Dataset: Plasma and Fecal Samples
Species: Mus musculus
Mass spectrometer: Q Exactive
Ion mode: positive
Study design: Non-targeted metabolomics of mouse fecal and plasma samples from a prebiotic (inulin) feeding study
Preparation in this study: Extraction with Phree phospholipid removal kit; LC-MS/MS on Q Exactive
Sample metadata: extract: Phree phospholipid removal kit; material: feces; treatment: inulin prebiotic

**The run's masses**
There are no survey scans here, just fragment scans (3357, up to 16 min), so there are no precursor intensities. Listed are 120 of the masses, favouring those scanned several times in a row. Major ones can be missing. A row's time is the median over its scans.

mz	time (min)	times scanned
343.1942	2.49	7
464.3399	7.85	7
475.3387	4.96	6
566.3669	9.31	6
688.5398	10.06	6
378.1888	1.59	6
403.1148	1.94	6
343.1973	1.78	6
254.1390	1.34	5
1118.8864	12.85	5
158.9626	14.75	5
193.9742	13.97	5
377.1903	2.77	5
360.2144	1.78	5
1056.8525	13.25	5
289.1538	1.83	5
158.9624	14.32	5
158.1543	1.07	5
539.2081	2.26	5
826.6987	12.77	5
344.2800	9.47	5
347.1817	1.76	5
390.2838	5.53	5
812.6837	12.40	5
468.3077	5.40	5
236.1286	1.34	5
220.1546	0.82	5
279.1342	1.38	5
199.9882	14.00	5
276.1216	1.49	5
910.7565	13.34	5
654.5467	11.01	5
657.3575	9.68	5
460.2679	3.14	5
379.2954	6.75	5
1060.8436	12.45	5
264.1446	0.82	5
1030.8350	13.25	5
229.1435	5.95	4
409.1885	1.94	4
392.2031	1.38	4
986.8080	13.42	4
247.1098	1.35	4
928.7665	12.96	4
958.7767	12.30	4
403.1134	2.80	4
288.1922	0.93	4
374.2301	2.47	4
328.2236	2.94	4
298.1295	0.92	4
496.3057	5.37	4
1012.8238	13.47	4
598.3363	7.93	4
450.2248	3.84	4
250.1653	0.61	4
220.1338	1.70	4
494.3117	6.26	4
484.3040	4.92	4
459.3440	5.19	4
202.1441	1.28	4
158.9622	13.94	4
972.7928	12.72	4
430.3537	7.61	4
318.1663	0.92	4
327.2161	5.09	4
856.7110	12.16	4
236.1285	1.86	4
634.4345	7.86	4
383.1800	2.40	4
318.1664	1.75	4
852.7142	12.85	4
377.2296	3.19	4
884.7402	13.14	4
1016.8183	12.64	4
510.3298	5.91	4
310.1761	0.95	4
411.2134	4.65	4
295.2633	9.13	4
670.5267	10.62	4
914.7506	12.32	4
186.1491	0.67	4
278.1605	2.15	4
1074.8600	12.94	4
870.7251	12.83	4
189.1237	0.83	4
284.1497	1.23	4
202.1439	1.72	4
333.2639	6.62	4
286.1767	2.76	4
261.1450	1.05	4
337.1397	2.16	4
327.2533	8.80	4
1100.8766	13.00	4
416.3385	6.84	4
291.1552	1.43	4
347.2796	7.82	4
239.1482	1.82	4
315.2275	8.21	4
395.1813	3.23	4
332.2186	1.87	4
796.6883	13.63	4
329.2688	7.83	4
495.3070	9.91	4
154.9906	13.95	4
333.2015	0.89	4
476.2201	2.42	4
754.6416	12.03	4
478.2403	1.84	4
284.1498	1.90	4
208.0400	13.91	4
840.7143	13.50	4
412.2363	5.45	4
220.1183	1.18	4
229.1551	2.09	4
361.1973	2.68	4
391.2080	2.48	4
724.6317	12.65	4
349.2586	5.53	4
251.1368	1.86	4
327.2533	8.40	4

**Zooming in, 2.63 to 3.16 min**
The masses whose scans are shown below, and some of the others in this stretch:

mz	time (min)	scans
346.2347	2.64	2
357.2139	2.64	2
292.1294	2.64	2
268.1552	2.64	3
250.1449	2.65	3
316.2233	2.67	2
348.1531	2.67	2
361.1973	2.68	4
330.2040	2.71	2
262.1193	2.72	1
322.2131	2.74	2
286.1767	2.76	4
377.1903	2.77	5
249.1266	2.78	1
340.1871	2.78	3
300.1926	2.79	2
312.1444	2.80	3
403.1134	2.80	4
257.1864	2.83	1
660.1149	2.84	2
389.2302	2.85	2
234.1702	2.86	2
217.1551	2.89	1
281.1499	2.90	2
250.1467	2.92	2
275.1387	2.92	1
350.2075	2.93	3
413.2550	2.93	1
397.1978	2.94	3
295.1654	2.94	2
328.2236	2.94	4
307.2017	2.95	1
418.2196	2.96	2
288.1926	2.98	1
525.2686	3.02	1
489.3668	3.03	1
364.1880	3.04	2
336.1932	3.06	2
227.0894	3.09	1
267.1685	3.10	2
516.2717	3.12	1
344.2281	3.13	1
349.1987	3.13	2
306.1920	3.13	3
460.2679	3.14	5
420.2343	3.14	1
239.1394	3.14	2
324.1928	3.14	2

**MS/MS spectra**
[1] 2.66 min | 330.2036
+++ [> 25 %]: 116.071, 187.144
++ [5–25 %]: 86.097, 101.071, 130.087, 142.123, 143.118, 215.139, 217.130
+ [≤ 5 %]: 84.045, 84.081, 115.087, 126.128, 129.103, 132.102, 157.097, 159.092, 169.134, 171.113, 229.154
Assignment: C15H28N3O5+; most likely C15H27N3O5 as [M+H]+. No structure assigned. Class: Carboxylic acids and derivatives.
Peak formulas, by exact mass: 215.139 C10H19N2O3+ (loss of C5H9NO2) | 187.144 C9H19N2O2+ (loss of C6H9NO3) | 143.118 C7H15N2O+ (loss of C8H13NO4) | 142.123 C8H16NO+ (loss of C7H12N2O4) | 130.087 C6H12NO2+ | 116.071 C5H10NO2+ | 101.071 C4H9N2O+ | 86.097 C5H12N+
Possible structures for C15H27N3O5 [M+H]+ (probability): 17% Thr-Ile-Pro, CCC(C)C(NC(=O)C(N)C(C)O)C(=O)N1CCCC1C(=O)O | 9% Thr-Leu-Pro, CC(C)CC(NC(=O)C(N)C(C)O)C(=O)N1CCCC1C(=O)O | 74% not listed

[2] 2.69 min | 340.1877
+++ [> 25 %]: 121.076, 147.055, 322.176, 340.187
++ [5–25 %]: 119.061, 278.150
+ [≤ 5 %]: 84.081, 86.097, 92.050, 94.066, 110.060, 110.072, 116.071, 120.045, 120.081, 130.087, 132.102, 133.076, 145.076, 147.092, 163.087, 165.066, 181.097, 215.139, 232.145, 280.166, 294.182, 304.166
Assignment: C16H26N3O5+; most likely C16H25N3O5 as [M+H]+. No structure assigned. Class: Carboxylic acids and derivatives.
Peak formulas, by exact mass: 340.187 C16H26N3O5+ precursor | 322.176 C16H24N3O4+ (loss of H2O) | 278.150 C14H20N3O3+ (loss of C2H6O2) | 147.055 C8H7N2O+ (loss of C8H19NO4) | 121.076 C7H9N2+ | 119.061 C7H7N2+ | 86.097 C5H12N+

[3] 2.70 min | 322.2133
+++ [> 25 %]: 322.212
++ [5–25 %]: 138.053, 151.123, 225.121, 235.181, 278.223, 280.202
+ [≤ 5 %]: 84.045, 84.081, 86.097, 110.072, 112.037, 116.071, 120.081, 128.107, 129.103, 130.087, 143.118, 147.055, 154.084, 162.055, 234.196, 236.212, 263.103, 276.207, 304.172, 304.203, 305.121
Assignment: Tentative composition C17H28N3O3+. A better scan would help confirm this.
Peak formulas, by exact mass: 322.212 C17H28N3O3+ precursor | 304.203 C17H26N3O2+ (loss of H2O) | 280.202 C15H26N3O2+ (loss of C2H2O) | 278.223 C16H28N3O+ (loss of CO2) | 276.207 C16H26N3O+ (loss of CH2O2) | 236.212 C14H26N3+ (loss of C3H2O3) | 235.181 C14H23N2O+ (loss of C3H5NO2) | 234.196 C14H24N3+ (loss of C3H4O3) | 162.055 C9H8NO2+ (loss of C8H20N2O) | 151.123 C9H15N2+ (loss of C8H13NO3) | 143.118 C7H15N2O+ (loss of C10H13NO2) | 130.087 C6H12NO2+ (loss of C11H16N2O) | 129.103 C6H13N2O+ (loss of C11H15NO2) | 128.107 C7H14NO+ (loss of C10H14N2O2) | 120.081 C8H10N+ | 116.071 C5H10NO2+ | 110.072 C5H8N3+ | 86.097 C5H12N+ | 84.081 C5H10N+
Possible structures for C17H27N3O3 [M+H]+ (probability): 12% CC(=O)NC(CCCCNCCCCc1cccnc1)C(=O)O (in silico) | 88% not listed

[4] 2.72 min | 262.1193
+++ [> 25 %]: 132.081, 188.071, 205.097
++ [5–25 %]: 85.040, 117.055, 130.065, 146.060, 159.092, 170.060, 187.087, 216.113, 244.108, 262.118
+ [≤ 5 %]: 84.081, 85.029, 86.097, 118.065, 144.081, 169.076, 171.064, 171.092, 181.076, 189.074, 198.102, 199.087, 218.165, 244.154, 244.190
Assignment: Ion formula C13H16N3O3+; adduct and structure open. Class: Carboxylic acids and derivatives.
Peak formulas, by exact mass: 262.118 C13H16N3O3+ precursor | 244.108 C13H14N3O2+ (loss of H2O) | 216.113 C12H14N3O+ (loss of CH2O2) | 205.097 C11H13N2O2+ (loss of C2H3NO) | 188.071 C11H10NO2+ (loss of C2H6N2O) | 187.087 C11H11N2O+ (loss of C2H5NO2) | 170.060 C11H8NO+ (loss of C2H8N2O2) | 159.092 C10H11N2+ (loss of C3H5NO3) | 146.060 C9H8NO+ (loss of C4H8N2O2) | 132.081 C9H10N+ (loss of C4H6N2O3) | 130.065 C9H8N+ (loss of C4H8N2O3) | 117.055 C5H9O3+ (loss of C8H7N3) | 85.040 C3H5N2O+ (loss of C10H11NO2)

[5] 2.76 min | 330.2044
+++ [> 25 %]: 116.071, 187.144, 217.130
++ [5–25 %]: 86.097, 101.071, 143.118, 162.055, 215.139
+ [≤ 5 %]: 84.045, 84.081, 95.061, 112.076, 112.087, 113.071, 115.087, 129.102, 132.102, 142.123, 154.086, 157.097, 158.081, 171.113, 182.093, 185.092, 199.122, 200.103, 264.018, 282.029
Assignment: C15H28N3O5+; most likely C15H27N3O5 as [M+H]+. No structure assigned. Class: Carboxylic acids and derivatives.
Peak formulas, by exact mass: 215.139 C10H19N2O3+ (loss of C5H9NO2) | 187.144 C9H19N2O2+ (loss of C6H9NO3) | 162.055 C9H8NO2+ | 157.097 C7H13N2O2+ (loss of C8H15NO3) | 143.118 C7H15N2O+ (loss of C8H13NO4) | 142.123 C8H16NO+ (loss of C7H12N2O4) | 116.071 C5H10NO2+ | 115.087 C5H11N2O+ | 101.071 C4H9N2O+ | 86.097 C5H12N+
Possible structures for C15H27N3O5 [M+H]+ (probability): 17% Thr-Ile-Pro, CCC(C)C(NC(=O)C(N)C(C)O)C(=O)N1CCCC1C(=O)O | 9% Thr-Leu-Pro, CC(C)CC(NC(=O)C(N)C(C)O)C(=O)N1CCCC1C(=O)O | 74% not listed

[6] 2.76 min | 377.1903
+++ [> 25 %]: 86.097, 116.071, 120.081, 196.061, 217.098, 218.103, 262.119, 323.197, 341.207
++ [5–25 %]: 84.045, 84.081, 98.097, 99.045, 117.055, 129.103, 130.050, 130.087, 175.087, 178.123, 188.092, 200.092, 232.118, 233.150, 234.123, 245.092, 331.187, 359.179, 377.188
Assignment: Tentative composition C16H29N2O8+. A better scan would help confirm this.
Peak formulas, by exact mass: 331.187 C15H27N2O6+ (loss of CH2O2) | 245.092 C13H13N2O3+ | 233.150 C10H21N2O4+ (loss of C6H8O4) | 232.118 C10H18NO5+ (loss of C6H11NO3) | 218.103 C9H16NO5+ (loss of C7H13NO3) | 200.092 C9H14NO4+ (loss of C7H15NO4) | 196.061 C9H10NO4+ | 188.092 C8H14NO4+ (loss of C8H15NO4) | 178.123 C11H16NO+ (loss of C5H13NO7) | 175.087 C10H11N2O+ | 130.087 C6H12NO2+ | 130.050 C5H8NO3+ | 129.103 C6H13N2O+ | 120.081 C8H10N+ | 117.055 C5H9O3+ | 116.071 C5H10NO2+ | 99.045 C5H7O2+ | 98.097 C6H12N+ | 86.097 C5H12N+ | 84.081 C5H10N+ | 84.045 C4H6NO+

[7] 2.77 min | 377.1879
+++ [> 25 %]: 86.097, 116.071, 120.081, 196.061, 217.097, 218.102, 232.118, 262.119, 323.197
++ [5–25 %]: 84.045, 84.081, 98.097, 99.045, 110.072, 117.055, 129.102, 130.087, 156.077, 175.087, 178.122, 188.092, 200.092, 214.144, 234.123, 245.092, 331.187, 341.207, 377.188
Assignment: Small ions: 156.077 C6H10N3O2+, 120.081 C8H10N+, 117.055 C5H9O3+, 116.071 C5H10NO2+, 110.072 C5H8N3+, 99.045 C5H7O2+, 98.097 C6H12N+, 86.097 C5H12N+, 84.081 C5H10N+, 84.045 C4H6NO+. Possible markers: 120.081 (phenylalanine immonium), 86.097 (leucine or isoleucine immonium), 84.081 (lysine or pipecolate immonium).

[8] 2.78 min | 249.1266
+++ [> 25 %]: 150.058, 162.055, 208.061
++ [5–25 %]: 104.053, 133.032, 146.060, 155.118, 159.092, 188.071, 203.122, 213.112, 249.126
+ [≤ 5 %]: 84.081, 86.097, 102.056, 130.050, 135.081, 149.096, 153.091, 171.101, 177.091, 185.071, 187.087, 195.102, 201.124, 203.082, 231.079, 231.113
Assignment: C10H21N2O3S+; most likely C10H20N2O3S as [M+H]+. No structure assigned. Class: Carboxylic acids and derivatives.
Peak formulas, by exact mass: 249.126 C10H21N2O3S+ precursor | 203.122 C9H19N2OS+ (loss of CH2O2) | 159.092 C10H11N2+ | 155.118 C8H15N2O+ (loss of C2H6O2S) | 153.091 C9H13O2+ | 150.058 C5H12NO2S+ (loss of C5H9NO) | 133.032 C5H9O2S+ (loss of C5H12N2O) | 104.053 C4H10NS+ (loss of C6H11NO3) | 86.097 C5H12N+ (loss of C5H9NO3S)

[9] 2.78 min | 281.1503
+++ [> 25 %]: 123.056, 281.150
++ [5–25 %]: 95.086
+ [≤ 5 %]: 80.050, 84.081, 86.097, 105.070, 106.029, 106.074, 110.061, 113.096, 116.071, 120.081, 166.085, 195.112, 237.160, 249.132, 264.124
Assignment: Tentative composition C14H21N2O4+.
Peak formulas, by exact mass: 281.150 C14H21N2O4+ precursor | 123.056 C6H7N2O+ (loss of C8H14O3) | 106.029 C6H4NO+ (loss of C8H17NO3) | 95.086 C7H11+ (loss of C7H10N2O4)

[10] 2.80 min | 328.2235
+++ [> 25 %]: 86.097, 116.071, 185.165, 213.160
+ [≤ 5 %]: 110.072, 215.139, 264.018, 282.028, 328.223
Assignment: C16H30N3O4+; most likely C16H29N3O4 as [M+H]+. No structure assigned. Class: Carboxylic acids and derivatives.
Peak formulas, by exact mass: 328.223 C16H30N3O4+ precursor | 213.160 C11H21N2O2+ (loss of C5H9NO2) | 185.165 C10H21N2O+ (loss of C6H9NO3) | 116.071 C5H10NO2+ | 86.097 C5H12N+
Possible structures for C16H29N3O4 [M+H]+ (probability): 10% Ile-Val-Pro, CCC(C)C(N)C(=O)NC(C(=O)N1CCCC1C(=O)O)C(C)C | 8% Val-Ile-Pro, CCC(C)C(NC(=O)C(N)C(C)C)C(=O)N1CCCC1C(=O)O | 6% Leu-Val-Pro, CC(C)CC(N)C(=O)NC(C(=O)N1CCCC1C(=O)O)C(C)C | 4% Val-Leu-Pro, CC(C)CC(NC(=O)C(N)C(C)C)C(=O)N1CCCC1C(=O)O | 72% not listed

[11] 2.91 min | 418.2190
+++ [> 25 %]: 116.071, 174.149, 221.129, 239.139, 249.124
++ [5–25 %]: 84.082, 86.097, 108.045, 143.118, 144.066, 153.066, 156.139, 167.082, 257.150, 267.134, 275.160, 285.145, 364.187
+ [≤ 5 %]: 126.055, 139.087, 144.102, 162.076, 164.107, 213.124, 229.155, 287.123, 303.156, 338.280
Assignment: Ion formula C18H32N3O8+; adduct and structure open. This ion alone may not settle the call.
Peak formulas, by exact mass: 364.187 C18H26N3O5+ (loss of 3 H2O) | 285.145 C13H21N2O5+ (loss of C5H11NO3) | 275.160 C12H23N2O5+ (loss of C6H9NO3) | 267.134 C13H19N2O4+ (loss of C5H13NO4) | 257.150 C12H21N2O4+ (loss of C6H11NO4) | 239.139 C12H19N2O3+ (loss of C6H13NO5) | 221.129 C12H17N2O2+ (loss of C6H15NO6) | 174.149 C9H20NO2+ | 167.082 C8H11N2O2+ | 156.139 C9H18NO+ | 153.066 C7H9N2O2+ | 144.102 C7H14NO2+ | 144.066 C6H10NO3+ | 143.118 C7H15N2O+ | 116.071 C5H10NO2+ | 108.045 C6H6NO+ | 86.097 C5H12N+ | 84.082 C5H10N+

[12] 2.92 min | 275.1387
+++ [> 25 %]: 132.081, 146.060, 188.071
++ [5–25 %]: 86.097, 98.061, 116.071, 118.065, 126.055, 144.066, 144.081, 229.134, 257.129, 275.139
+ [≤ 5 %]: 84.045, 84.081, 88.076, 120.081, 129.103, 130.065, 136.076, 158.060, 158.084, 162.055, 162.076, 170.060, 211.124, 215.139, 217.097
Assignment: Tentatively 3-(1H-indol-3-yl)-2-(2-methylpropanamido)propanoic acid, CC(C)C(=O)NC(Cc1c[nH]c2ccccc12)C(=O)O or a related isomer (C15H18N2O3, [M+H]+).
Peak formulas, by exact mass: 275.139 C15H19N2O3+ precursor | 257.129 C15H17N2O2+ (loss of H2O) | 229.134 C14H17N2O+ (loss of CH2O2) | 188.071 C11H10NO2+ (loss of C4H9NO) | 146.060 C9H8NO+ (loss of C6H11NO2) | 144.081 C10H10N+ (loss of C5H9NO3) | 144.066 C6H10NO3+ (loss of C9H9N) | 132.081 C9H10N+ (loss of C6H9NO3) | 126.055 C6H8NO2+ (loss of C9H11NO) | 118.065 C8H8N+ (loss of C7H11NO3) | 116.071 C5H10NO2+ (loss of C10H9NO) | 98.061 C5H8NO+ (loss of C10H11NO2) | 86.097 C5H12N+ (loss of C10H7NO3)

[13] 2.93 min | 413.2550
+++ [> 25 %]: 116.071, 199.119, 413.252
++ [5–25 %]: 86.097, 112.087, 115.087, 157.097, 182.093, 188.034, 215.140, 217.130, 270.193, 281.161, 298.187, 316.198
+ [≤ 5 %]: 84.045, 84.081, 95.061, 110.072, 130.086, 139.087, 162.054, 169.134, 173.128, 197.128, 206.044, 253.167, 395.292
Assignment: Small ions: 116.071 C5H10NO2+, 115.087 C5H11N2O+, 95.061 C5H7N2+, 86.097 C5H12N+, 84.081 C5H10N+. Candidate ion formulas, none certain: C23H33N4O3+ 0.20.

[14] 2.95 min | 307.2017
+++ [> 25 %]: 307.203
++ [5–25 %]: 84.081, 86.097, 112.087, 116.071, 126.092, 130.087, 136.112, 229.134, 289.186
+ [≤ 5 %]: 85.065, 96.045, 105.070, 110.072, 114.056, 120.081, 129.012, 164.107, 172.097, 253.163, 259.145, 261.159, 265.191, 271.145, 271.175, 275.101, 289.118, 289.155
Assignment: C17H27N2O3+; most likely C17H26N2O3 as [M+H]+. No structure assigned.
Peak formulas, by exact mass: 307.203 C17H27N2O3+ precursor | 265.191 C15H25N2O2+ (loss of C2H2O) | 261.159 C15H21N2O2+ (loss of C2H6O) | 259.145 C15H19N2O2+ | 229.134 C14H17N2O+ | 172.097 C8H14NO3+ (loss of C9H13N) | 164.107 C10H14NO+ (loss of C7H13NO2) | 136.112 C9H14N+ (loss of C8H13NO3) | 130.087 C6H12NO2+ (loss of C11H15NO) | 126.092 C7H12NO+ (loss of C10H15NO2) | 120.081 C8H10N+ (loss of C9H17NO3) | 116.071 C5H10NO2+ (loss of C12H17NO) | 114.056 C5H8NO2+ (loss of C12H19NO) | 105.070 C8H9+ | 96.045 C5H6NO+ | 86.097 C5H12N+ | 85.065 C5H9O+ | 84.081 C5H10N+
Possible structures for C17H26N2O3 [M+H]+ (probability): 19% CC(=O)NC(CCCCNCCCc1ccccc1)C(=O)O (in silico) | 81% not listed

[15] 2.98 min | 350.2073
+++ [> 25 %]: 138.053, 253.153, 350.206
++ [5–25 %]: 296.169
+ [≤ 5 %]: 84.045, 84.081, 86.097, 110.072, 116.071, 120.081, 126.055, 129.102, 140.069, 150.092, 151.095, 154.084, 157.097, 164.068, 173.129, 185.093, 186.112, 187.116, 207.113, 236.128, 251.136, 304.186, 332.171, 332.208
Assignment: C16H29N3NaO4+; most likely C16H29N3O4 as [M+Na]+. No structure assigned. Class: Carboxylic acids and derivatives.
Peak formulas, by exact mass: 350.206 C16H29N3NaO4+ precursor | 253.153 C11H22N2NaO3+ (loss of C5H7NO) | 157.097 C7H13N2O2+ (loss of C9H16NNaO2) | 154.084 C6H13NNaO2+ (loss of C10H16N2O2) | 150.092 C9H12NO+ | 140.069 C5H11NNaO2+ | 138.053 C5H9NNaO2+ | 116.071 C5H10NO2+ | 86.097 C5H12N+ | 84.081 C5H10N+
Possible structures for C16H29N3O4 [M+Na]+ (probability): 22% Val-Leu-Pro, CC(C)CC(NC(=O)C(N)C(C)C)C(=O)N1CCCC1C(=O)O | 14% Val-Ile-Pro, CCC(C)C(NC(=O)C(N)C(C)C)C(=O)N1CCCC1C(=O)O | 64% not listed

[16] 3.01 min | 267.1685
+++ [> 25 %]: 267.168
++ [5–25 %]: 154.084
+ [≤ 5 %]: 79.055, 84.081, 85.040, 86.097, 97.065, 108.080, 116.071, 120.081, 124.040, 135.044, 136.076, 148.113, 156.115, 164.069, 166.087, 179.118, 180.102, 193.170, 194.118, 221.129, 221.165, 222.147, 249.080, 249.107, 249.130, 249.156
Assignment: C12H24N2NaO3+; most likely C12H24N2O3 as [M+Na]+. No structure assigned. Class: Carboxylic acids and derivatives.
Peak formulas, by exact mass: 267.168 C12H24N2NaO3+ precursor | 222.147 C11H21NNaO2+ (loss of CH3NO) | 180.102 C10H14NO2+ | 154.084 C6H13NNaO2+ (loss of C6H11NO) | 124.040 C6H6NO2+ | 120.081 C8H10N+ | 86.097 C5H12N+ (loss of C7H12NNaO3) | 85.040 C3H5N2O+ (loss of C9H19NaO2) | 84.081 C5H10N+ (loss of C7H14NNaO3)
Possible structures for C12H24N2O3 [M+Na]+ (probability): 9% Leucylleucine, CC(C)CC(N)C(=O)NC(CC(C)C)C(=O)O | 6% H-Ile-Leu-OH, CCC(C)C(N)C(=O)NC(CC(C)C)C(=O)O | 85% not listed

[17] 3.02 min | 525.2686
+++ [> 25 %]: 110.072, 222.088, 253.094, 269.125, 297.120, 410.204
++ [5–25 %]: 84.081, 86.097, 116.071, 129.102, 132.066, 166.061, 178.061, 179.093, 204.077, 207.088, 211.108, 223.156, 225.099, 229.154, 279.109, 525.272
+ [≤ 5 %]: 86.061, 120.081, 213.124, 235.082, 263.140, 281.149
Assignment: Small ions: 132.066 C5H10NO3+, 116.071 C5H10NO2+, 86.097 C5H12N+, 84.081 C5H10N+. Possible markers: 86.097 (leucine or isoleucine immonium).

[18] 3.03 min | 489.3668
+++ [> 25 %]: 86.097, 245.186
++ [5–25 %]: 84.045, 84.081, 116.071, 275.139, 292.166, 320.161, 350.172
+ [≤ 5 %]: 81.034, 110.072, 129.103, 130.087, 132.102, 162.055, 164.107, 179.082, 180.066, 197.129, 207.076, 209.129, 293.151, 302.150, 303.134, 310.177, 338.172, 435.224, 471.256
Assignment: Elutes with scan 16, and the two masses fit one molecule, C12H24N2O3, as [M+Na]+ there and [2M+H]+ here. From this scan alone: Small ions: 116.071 C5H10NO2+, 86.097 C5H12N+, 84.081 C5H10N+, 84.045 C4H6NO+. Possible markers: 86.097 (leucine or isoleucine immonium). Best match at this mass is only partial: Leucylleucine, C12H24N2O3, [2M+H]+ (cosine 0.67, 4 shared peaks).

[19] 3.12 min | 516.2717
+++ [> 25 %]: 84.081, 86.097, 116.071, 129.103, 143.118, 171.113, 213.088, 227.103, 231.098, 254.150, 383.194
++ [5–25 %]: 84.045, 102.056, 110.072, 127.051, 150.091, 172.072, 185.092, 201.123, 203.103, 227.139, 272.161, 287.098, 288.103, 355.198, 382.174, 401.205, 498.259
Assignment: Small ions: 172.072 C6H10N3O3+, 129.103 C6H13N2O+, 127.051 C5H7N2O2+, 116.071 C5H10NO2+, 102.056 C4H8NO2+, 86.097 C5H12N+, 84.081 C5H10N+, 84.045 C4H6NO+. Possible markers: 86.097 (leucine or isoleucine immonium), 84.081 (lysine or pipecolate immonium), 84.045 (glutamate or glutamine fragment). Candidate ion formulas, none certain: C27H38N3O7+ 0.28.

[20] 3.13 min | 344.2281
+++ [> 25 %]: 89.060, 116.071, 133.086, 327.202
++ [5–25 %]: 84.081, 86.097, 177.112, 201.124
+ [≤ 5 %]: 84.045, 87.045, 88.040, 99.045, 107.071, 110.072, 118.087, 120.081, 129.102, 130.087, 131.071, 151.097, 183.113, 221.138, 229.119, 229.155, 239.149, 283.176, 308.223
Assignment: Ion formula C14H34NO8+; adduct and structure open. Class: Organooxygen compounds.
Peak formulas, by exact mass: 327.202 C14H31O8+ (loss of NH3) | 283.176 C12H27O7+ (loss of C2H7NO) | 177.112 C8H17O4+ | 133.086 C6H13O3+ | 89.060 C4H9O2+

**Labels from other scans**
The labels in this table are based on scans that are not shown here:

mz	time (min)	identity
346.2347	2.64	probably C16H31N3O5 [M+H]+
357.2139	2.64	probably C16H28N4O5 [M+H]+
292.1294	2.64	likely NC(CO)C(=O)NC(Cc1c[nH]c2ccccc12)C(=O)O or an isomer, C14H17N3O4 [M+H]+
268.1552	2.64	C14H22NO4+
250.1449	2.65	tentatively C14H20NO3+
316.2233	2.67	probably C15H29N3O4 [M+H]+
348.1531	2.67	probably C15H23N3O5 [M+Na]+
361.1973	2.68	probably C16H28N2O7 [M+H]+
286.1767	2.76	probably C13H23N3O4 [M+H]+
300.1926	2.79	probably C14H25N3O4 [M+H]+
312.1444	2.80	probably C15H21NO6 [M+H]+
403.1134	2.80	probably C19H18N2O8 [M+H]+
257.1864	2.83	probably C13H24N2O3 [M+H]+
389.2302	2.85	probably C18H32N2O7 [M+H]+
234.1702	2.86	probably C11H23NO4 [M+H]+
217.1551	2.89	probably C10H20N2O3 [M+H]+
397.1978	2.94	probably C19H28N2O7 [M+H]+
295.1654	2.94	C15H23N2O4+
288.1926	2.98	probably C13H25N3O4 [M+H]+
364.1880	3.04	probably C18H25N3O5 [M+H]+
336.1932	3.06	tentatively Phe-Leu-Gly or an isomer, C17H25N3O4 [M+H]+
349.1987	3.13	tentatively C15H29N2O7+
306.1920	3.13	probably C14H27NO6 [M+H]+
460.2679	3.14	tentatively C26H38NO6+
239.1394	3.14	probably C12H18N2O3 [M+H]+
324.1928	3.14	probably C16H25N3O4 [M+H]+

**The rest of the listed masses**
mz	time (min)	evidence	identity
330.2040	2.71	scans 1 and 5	probably C15H27N3O5 [M+H]+
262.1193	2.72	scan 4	C13H16N3O3+
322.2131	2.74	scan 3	tentatively C17H28N3O3+
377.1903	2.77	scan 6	tentatively C16H29N2O8+
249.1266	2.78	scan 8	probably C10H20N2O3S [M+H]+
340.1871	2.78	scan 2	probably C16H25N3O5 [M+H]+
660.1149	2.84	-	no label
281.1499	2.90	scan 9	tentatively C14H21N2O4+
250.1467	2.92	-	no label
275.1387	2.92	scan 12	tentatively 3-(1H-indol-3-yl)-2-(2-methylpropanamido)propanoic acid or an isomer, C15H18N2O3 [M+H]+
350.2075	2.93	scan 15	probably C16H29N3O4 [M+Na]+
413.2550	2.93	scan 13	no label
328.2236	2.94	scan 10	probably C16H29N3O4 [M+H]+
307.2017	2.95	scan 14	probably C17H26N2O3 [M+H]+
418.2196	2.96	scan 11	probably C18H32N3O8+
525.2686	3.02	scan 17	no label
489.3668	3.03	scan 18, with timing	probably [2M+H]+ of the molecule that gives 267.1685 (C12H24N2O3)
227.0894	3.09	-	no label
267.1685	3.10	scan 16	probably C12H24N2O3 [M+Na]+
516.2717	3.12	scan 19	no label
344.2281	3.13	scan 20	C14H34NO8+
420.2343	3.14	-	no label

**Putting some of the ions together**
- At 3.10 min, 2 masses probably come from one molecule, C12H24N2O3: 267.1685 [M+Na]+ and 489.3668 [2M+H]+.